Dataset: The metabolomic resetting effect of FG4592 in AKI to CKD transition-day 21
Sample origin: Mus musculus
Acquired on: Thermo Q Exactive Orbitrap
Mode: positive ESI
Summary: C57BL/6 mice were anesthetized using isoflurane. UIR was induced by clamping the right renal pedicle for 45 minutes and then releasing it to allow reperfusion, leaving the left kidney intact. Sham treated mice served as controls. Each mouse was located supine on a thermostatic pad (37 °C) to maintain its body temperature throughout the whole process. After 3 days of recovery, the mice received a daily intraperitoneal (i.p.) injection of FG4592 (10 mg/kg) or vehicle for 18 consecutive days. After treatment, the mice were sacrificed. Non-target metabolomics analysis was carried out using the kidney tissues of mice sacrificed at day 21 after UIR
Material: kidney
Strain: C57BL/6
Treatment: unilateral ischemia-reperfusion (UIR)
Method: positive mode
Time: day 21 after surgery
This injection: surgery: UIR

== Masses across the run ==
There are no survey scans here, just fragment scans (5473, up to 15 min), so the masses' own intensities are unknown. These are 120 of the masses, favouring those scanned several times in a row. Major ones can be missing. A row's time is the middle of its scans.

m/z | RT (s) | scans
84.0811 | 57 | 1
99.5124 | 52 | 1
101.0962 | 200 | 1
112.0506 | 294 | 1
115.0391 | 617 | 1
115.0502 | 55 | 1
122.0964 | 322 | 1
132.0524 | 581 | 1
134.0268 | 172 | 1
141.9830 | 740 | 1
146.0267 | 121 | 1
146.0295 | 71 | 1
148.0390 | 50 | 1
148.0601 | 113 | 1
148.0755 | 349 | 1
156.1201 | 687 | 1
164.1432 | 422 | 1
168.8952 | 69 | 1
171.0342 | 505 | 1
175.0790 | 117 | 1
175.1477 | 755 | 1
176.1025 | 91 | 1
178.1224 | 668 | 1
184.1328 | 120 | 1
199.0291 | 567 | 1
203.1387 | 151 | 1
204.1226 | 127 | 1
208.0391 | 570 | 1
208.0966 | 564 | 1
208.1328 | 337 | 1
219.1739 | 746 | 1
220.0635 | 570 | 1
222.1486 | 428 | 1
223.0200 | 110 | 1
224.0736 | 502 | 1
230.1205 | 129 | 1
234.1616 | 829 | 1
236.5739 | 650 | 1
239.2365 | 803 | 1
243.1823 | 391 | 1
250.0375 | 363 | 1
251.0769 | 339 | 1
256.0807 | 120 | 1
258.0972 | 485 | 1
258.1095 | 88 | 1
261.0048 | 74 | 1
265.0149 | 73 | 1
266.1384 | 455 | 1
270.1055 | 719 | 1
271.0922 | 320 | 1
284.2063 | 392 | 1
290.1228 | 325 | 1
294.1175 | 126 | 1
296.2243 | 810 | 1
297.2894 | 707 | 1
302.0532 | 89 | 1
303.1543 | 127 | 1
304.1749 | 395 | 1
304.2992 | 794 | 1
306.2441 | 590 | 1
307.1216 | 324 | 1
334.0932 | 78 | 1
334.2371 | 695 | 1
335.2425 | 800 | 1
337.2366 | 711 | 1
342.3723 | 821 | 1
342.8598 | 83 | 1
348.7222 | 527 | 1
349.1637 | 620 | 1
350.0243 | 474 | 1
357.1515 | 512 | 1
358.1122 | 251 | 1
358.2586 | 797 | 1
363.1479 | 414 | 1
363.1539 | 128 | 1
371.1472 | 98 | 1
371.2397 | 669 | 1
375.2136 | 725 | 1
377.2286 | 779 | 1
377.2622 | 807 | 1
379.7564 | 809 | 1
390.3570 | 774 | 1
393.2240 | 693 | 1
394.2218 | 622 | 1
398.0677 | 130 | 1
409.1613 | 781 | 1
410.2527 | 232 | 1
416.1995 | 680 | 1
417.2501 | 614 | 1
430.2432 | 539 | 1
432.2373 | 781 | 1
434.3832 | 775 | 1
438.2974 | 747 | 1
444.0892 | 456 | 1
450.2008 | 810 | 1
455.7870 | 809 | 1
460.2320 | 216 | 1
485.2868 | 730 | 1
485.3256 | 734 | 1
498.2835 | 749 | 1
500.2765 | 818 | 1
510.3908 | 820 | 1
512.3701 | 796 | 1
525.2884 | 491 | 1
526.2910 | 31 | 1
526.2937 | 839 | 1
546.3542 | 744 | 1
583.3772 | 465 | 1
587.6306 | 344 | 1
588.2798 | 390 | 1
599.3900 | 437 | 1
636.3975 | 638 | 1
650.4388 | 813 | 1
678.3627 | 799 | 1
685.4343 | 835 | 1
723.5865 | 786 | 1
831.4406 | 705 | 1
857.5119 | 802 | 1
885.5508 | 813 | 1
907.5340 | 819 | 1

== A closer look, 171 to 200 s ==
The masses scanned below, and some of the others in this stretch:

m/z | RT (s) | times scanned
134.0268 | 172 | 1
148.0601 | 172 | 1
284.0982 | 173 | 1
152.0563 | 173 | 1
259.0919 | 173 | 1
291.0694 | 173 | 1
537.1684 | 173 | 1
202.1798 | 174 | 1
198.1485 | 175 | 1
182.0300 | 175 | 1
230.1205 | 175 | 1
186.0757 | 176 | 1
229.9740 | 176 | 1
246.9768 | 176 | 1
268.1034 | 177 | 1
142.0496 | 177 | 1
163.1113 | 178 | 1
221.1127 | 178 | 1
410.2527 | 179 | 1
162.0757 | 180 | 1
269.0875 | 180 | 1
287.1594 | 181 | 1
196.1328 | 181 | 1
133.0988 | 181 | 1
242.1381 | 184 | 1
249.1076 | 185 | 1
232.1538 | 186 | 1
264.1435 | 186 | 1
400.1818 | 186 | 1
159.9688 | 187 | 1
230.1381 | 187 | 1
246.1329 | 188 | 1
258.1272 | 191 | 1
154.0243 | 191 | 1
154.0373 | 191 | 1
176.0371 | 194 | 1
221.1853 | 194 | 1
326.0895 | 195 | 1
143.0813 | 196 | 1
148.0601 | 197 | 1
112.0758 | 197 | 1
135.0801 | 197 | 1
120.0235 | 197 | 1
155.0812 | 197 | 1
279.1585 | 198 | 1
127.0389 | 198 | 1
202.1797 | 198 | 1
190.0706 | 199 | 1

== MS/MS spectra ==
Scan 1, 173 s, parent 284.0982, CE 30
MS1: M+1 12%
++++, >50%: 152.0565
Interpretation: [M+H]+ of C10H13N5O5; a weak lead is Guanosine, Nc1nc2c(ncn2C2OC(CO)C(O)C2O)c(=O)[nH]1 or something close to it. Class: Purine nucleosides.
Peaks:
- 152.0565 C5H6N5O+
Structure candidates for C10H13N5O5 [M+H]+, most likely first:
- Guanosine, Nc1nc2c(ncn2C2OC(CO)C(O)C2O)c(=O)[nH]1 (0.17)
- Nc1c2ncn(C3OC(CO)C(O)C3O)c2nc[n+]1[O-] (0.05)
- Crotonoside, Nc1nc(O)nc2c1ncn2C1OC(CO)C(O)C1O (0.03)
- none of these (0.75)

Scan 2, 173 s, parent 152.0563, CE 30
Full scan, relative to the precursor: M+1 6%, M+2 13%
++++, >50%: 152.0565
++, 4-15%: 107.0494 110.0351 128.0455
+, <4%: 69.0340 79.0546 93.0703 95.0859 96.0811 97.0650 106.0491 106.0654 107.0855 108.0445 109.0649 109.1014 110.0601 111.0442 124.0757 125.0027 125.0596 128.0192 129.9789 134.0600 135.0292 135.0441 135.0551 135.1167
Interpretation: Best ion formula, uncertain: C5H6N5O+. May be an in-source fragment.

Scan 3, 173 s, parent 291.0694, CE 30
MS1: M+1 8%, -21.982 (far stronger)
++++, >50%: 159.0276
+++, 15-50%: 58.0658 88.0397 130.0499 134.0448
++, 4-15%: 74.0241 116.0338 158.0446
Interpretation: [M+Na]+ of C10H12N4O5; a weak lead is Inosine, O=c1nc[nH]c2c1ncn2C1OC(CO)C(O)C1O or something close to it.
Peaks:
- 58.0658 C3H8N+
- 74.0241 C2H4NO2+
- 88.0397 C3H6NO2+
- 116.0338 C4H6NO3+
- 130.0499 C5H8NO3+
- 134.0448 C4H8NO4+
- 158.0446 C6H8NO4+
- 159.0276 C5H4N4NaO+
Structure candidates for C10H12N4O5 [M+Na]+, most likely first:
- Inosine, O=c1nc[nH]c2c1ncn2C1OC(CO)C(O)C1O (0.48)
- Allopurinol riboside, OCC1OC(n2ncc3c(O)ncnc32)C(O)C1O (0.08)
- none of these (0.44)

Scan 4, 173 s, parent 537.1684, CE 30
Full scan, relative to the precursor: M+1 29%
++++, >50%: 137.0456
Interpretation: Best ion formula, uncertain: C20H25N8O10+.

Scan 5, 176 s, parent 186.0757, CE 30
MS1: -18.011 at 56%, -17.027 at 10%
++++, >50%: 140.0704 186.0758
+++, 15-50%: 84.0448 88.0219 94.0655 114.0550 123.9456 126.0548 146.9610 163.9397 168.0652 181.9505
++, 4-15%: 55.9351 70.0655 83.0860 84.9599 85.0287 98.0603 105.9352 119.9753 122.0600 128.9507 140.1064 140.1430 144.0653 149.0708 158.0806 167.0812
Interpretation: Composition C8H12NO4+; not identified further.
Peaks:
- 70.0655 C4H8N+
- 83.0860 C6H11+
- 84.0448 C4H6NO+
- 85.0287 C4H5O2+
- 94.0655 C6H8N+
- 98.0603 C5H8NO+
- 114.0550 C5H8NO2+
- 122.0600 C7H8NO+
- 126.0548 C6H8NO2+
- 140.0704 C7H10NO2+
- 144.0653 C6H10NO3+
- 158.0806 C7H12NO3+
- 168.0652 C8H10NO3+
- 186.0758 C8H12NO4+ precursor

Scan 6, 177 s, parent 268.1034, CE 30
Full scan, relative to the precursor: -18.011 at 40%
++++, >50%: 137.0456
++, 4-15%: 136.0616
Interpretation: Ion C10H14N5O4+, likely [M+H]+ of C10H13N5O4; structure open. Class: Purine nucleosides.
Peaks:
- 136.0616 C5H6N5+
- 137.0456 C5H5N4O+

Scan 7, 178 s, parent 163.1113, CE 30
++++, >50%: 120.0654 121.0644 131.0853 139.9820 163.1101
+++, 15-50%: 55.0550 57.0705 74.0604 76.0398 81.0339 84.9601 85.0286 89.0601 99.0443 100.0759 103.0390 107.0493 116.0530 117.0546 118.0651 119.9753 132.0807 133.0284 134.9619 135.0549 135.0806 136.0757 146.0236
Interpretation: Best ion formula, uncertain: C11H15O+. The spectrum may be mixed.

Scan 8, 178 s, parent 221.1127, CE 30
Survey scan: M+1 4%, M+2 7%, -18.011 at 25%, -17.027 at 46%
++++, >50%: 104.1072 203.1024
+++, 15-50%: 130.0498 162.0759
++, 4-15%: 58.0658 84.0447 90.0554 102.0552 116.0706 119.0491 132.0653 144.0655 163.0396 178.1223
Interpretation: Ion C8H17N2O5+, likely [M+H]+ of C8H16N2O5; structure open.
Peaks:
- 58.0658 C3H8N+
- 84.0447 C4H6NO+
- 90.0554 C3H8NO2+
- 102.0552 C4H8NO2+
- 104.1072 C5H14NO+
- 116.0706 C5H10NO2+
- 130.0498 C5H8NO3+
- 132.0653 C5H10NO3+
- 144.0655 C6H10NO3+
- 162.0759 C6H12NO4+
- 203.1024 C8H15N2O4+
Structure candidates for C8H16N2O5 [M+H]+, most likely first:
- 5-amino-2-(2,3-dihydroxypropylamino)-5-oxopentanoic acid, NC(=O)CCC(NCC(O)CO)C(=O)O (0.08)
- CC(NC(CCC(N)=O)C(=O)O)C(O)O (0.06)
- none of these (0.86)

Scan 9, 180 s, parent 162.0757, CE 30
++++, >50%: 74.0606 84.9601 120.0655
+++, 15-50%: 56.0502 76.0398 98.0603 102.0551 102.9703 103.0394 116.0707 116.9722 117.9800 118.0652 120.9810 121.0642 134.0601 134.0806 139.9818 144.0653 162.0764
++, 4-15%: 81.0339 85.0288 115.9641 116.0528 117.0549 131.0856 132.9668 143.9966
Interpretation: Ion C6H12NO4+, likely [M+H]+ of C6H11NO4; structure open. Class: Carboxylic acids and derivatives.
Peaks:
- 56.0502 C3H6N+
- 74.0606 C3H8NO+
- 76.0398 C2H6NO2+
- 81.0339 C5H5O+
- 85.0288 C4H5O2+
- 98.0603 C5H8NO+
- 102.0551 C4H8NO2+
- 103.0394 C4H7O3+
- 116.0707 C5H10NO2+
- 117.0549 C5H9O3+
- 120.0655 C4H10NO3+
- 134.0806 C5H12NO3+
- 144.0653 C6H10NO3+
- 162.0764 C6H12NO4+ precursor

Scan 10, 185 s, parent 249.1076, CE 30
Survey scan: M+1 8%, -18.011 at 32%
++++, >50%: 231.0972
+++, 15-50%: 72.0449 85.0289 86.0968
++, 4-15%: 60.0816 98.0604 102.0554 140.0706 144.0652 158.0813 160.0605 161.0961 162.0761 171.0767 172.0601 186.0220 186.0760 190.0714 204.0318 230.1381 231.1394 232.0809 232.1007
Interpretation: Ion C9H17N2O6+, likely [M+H]+ of C9H16N2O6; structure open.
Peaks:
- 60.0816 C3H10N+
- 72.0449 C3H6NO+
- 85.0289 C4H5O2+
- 86.0968 C5H12N+
- 98.0604 C5H8NO+
- 102.0554 C4H8NO2+
- 140.0706 C7H10NO2+
- 144.0652 C6H10NO3+
- 158.0813 C7H12NO3+
- 160.0605 C6H10NO4+
- 162.0761 C6H12NO4+
- 171.0767 C7H11N2O3+
- 172.0601 C7H10NO4+
- 186.0760 C8H12NO4+
- 190.0714 C7H12NO5+
- 231.0972 C9H15N2O5+

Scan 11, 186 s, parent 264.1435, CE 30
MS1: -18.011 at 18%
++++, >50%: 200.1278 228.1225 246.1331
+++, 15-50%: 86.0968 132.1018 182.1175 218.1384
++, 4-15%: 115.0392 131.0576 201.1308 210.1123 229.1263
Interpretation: Ion C11H22NO6+, likely [M+H]+ of C11H21NO6; structure open. Class: Carboxylic acids and derivatives.
Peaks:
- 86.0968 C5H12N+
- 115.0392 C5H7O3+
- 132.1018 C6H14NO2+
- 182.1175 C10H16NO2+
- 200.1278 C10H18NO3+
- 210.1123 C11H16NO3+
- 218.1384 C10H20NO4+
- 228.1225 C11H18NO4+
- 246.1331 C11H20NO5+
Structure candidates for C11H21NO6 [M+H]+, most likely first:
- CC(C)CC(NCC(=O)C(O)C(O)CO)C(=O)O (0.19)
- CC(C)CC(NCC1(O)OCC(O)C1O)C(=O)O (in silico) (0.06)
- none of these (0.75)

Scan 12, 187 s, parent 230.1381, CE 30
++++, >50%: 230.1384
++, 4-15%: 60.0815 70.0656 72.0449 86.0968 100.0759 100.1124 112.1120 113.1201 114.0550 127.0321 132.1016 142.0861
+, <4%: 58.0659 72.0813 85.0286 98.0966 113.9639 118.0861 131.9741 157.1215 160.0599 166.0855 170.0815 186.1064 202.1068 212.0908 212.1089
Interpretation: Best ion formula, uncertain: C11H20NO4+.
Peaks:
- 58.0659 C3H8N+
- 60.0815 C3H10N+
- 70.0656 C4H8N+
- 72.0449 C3H6NO+
- 72.0813 C4H10N+
- 85.0286 C4H5O2+
- 86.0968 C5H12N+
- 98.0966 C6H12N+
- 100.0759 C5H10NO+
- 100.1124 C6H14N+
- 112.1120 C7H14N+
- 114.0550 C5H8NO2+
- 118.0861 C5H12NO2+
- 132.1016 C6H14NO2+
- 142.0861 C7H12NO2+
- 160.0599 C6H10NO4+
- 170.0815 C8H12NO3+
- 202.1068 C9H16NO4+
- 230.1384 C11H20NO4+ precursor

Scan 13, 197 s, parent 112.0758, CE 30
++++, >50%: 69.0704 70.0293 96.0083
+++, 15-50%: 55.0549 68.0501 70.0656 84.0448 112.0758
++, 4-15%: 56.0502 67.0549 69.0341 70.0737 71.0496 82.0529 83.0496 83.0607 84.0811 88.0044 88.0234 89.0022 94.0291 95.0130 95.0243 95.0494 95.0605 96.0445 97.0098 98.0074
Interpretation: Ion C6H10NO+, likely [M+H]+ of C6H9NO; structure open. The spectrum may be mixed.
Peaks:
- 55.0549 C4H7+
- 56.0502 C3H6N+
- 67.0549 C5H7+
- 68.0501 C4H6N+
- 69.0341 C4H5O+
- 69.0704 C5H9+
- 70.0293 C3H4NO+
- 70.0656 C4H8N+
- 71.0496 C4H7O+
- 83.0496 C5H7O+
- 84.0448 C4H6NO+
- 84.0811 C5H10N+
- 95.0494 C6H7O+
- 96.0445 C5H6NO+
- 112.0758 C6H10NO+ precursor

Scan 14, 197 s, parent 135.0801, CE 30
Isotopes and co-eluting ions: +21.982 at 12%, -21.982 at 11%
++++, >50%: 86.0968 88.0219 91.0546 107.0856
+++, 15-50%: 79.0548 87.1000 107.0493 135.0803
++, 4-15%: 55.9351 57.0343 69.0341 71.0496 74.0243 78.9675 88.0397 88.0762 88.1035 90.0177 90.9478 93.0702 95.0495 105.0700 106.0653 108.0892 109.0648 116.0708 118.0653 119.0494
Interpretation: Precursor loses CO to 107.0856, C2H4 to 107.0493, CH2O to 105.0700, C2H2O to 93.0702. By mass alone: 109.0648 C7H9O+, 107.0856 C8H11+, 107.0493 C7H7O+, 106.0653 C7H8N+, 105.0700 C8H9+, 95.0495 C6H7O+, 93.0702 C7H9+, 91.0546 C7H7+, 86.0968 C5H12N+, 79.0548 C6H7+, 71.0496 C4H7O+, 69.0341 C4H5O+. Commonly read as 91.0546 (benzyl or tropylium), 86.0968 (leucine or isoleucine immonium), though other structures fit.

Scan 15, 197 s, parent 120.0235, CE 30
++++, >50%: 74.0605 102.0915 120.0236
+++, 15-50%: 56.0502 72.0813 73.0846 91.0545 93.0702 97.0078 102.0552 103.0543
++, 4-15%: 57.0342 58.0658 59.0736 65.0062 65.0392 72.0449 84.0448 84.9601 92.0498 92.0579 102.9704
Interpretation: By mass alone: 72.0449 C3H6NO+. The spectrum may be mixed.

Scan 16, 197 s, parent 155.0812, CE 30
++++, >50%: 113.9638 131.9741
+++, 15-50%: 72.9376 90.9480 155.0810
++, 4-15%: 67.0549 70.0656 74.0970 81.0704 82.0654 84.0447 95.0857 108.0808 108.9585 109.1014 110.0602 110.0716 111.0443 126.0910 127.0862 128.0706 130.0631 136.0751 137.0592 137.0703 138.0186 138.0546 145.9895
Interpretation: Best ion formula, uncertain: C7H11N2O2+. This ion alone may not settle the call. Some main peaks are unassigned, so the spectrum may be mixed. The spectrum may be mixed.

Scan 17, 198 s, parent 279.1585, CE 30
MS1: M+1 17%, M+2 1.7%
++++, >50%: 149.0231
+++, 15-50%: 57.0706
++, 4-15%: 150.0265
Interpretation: [M+H]+ of C16H22O4; a weak lead is Dibutyl phthalate, CCCCOC(=O)c1ccccc1C(=O)OCCCC or something close to it. Class: Benzene and substituted derivatives.
Peaks:
- 57.0706 C4H9+
- 149.0231 C8H5O3+

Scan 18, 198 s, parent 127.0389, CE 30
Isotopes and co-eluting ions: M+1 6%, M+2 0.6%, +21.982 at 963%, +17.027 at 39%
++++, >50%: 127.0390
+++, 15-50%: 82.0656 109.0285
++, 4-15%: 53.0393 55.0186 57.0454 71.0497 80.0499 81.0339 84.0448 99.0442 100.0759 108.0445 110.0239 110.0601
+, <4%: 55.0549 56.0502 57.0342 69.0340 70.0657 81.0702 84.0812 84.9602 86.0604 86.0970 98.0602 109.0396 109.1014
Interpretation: Composition C6H7O3+; not identified further.

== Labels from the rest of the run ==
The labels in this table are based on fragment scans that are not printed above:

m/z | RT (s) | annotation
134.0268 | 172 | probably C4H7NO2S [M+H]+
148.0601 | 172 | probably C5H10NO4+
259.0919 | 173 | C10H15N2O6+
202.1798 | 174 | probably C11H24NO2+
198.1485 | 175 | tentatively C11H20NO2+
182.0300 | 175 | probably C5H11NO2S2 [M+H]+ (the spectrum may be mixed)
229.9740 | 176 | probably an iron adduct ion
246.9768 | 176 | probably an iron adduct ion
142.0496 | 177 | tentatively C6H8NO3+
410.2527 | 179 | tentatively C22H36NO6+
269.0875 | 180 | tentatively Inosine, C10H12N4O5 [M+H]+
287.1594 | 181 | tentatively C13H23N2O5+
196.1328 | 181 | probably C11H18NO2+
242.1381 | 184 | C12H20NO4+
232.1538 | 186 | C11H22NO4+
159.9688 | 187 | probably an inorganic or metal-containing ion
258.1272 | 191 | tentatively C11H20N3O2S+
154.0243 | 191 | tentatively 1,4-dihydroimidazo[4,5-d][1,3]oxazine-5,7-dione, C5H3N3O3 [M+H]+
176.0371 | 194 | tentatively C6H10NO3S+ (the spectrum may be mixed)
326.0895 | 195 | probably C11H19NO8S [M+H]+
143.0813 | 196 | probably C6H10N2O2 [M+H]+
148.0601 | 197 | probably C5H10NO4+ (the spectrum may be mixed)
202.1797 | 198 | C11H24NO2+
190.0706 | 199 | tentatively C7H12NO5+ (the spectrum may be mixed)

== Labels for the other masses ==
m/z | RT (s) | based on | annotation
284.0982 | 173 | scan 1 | tentatively Guanosine or an isomer, C10H13N5O5 [M+H]+
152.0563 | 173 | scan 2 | tentatively C5H6N5O+
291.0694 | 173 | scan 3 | tentatively Inosine or an isomer, C10H12N4O5 [M+Na]+
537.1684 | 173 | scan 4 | tentatively C20H25N8O10+
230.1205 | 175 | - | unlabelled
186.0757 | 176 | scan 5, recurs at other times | C8H12NO4+ (perhaps background, or a peak's tail)
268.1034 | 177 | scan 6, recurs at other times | probably C10H13N5O4 [M+H]+ (perhaps background, or a peak's tail)
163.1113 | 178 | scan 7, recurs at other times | tentatively C11H15O+ (the spectrum may be mixed) (perhaps background, or a peak's tail)
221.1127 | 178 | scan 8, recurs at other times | probably C8H16N2O5 [M+H]+ (perhaps background, or a peak's tail)
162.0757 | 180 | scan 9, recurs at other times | probably C6H11NO4 [M+H]+ (perhaps background, or a peak's tail)
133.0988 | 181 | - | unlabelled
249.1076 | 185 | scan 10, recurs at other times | probably C9H16N2O6 [M+H]+ (perhaps background, or a peak's tail)
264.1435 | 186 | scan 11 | probably C11H21NO6 [M+H]+
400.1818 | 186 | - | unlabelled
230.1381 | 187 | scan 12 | tentatively C11H20NO4+
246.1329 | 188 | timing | probably [M+H-H2O]+ of the molecule that gives 264.1435 (C11H21NO6)
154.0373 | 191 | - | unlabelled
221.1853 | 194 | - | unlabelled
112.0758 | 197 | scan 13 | probably C6H9NO [M+H]+ (the spectrum may be mixed)
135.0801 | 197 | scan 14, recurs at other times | unlabelled (perhaps background, or a peak's tail)
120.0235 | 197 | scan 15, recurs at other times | unlabelled (perhaps background, or a peak's tail)
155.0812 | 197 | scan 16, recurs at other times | tentatively C7H11N2O2+ (the spectrum may be mixed) (perhaps background, or a peak's tail)
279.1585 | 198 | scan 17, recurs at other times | tentatively Dibutyl phthalate or an isomer, C16H22O4 [M+H]+, usually a lab contaminant (perhaps background, or a peak's tail)
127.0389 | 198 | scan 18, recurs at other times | probably C6H7O3+ (perhaps background, or a peak's tail)

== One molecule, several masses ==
- At 186 s, 2 masses probably come from one molecule, C11H21NO6: 264.1435 [M+H]+ and 246.1329 [M+H-H2O]+.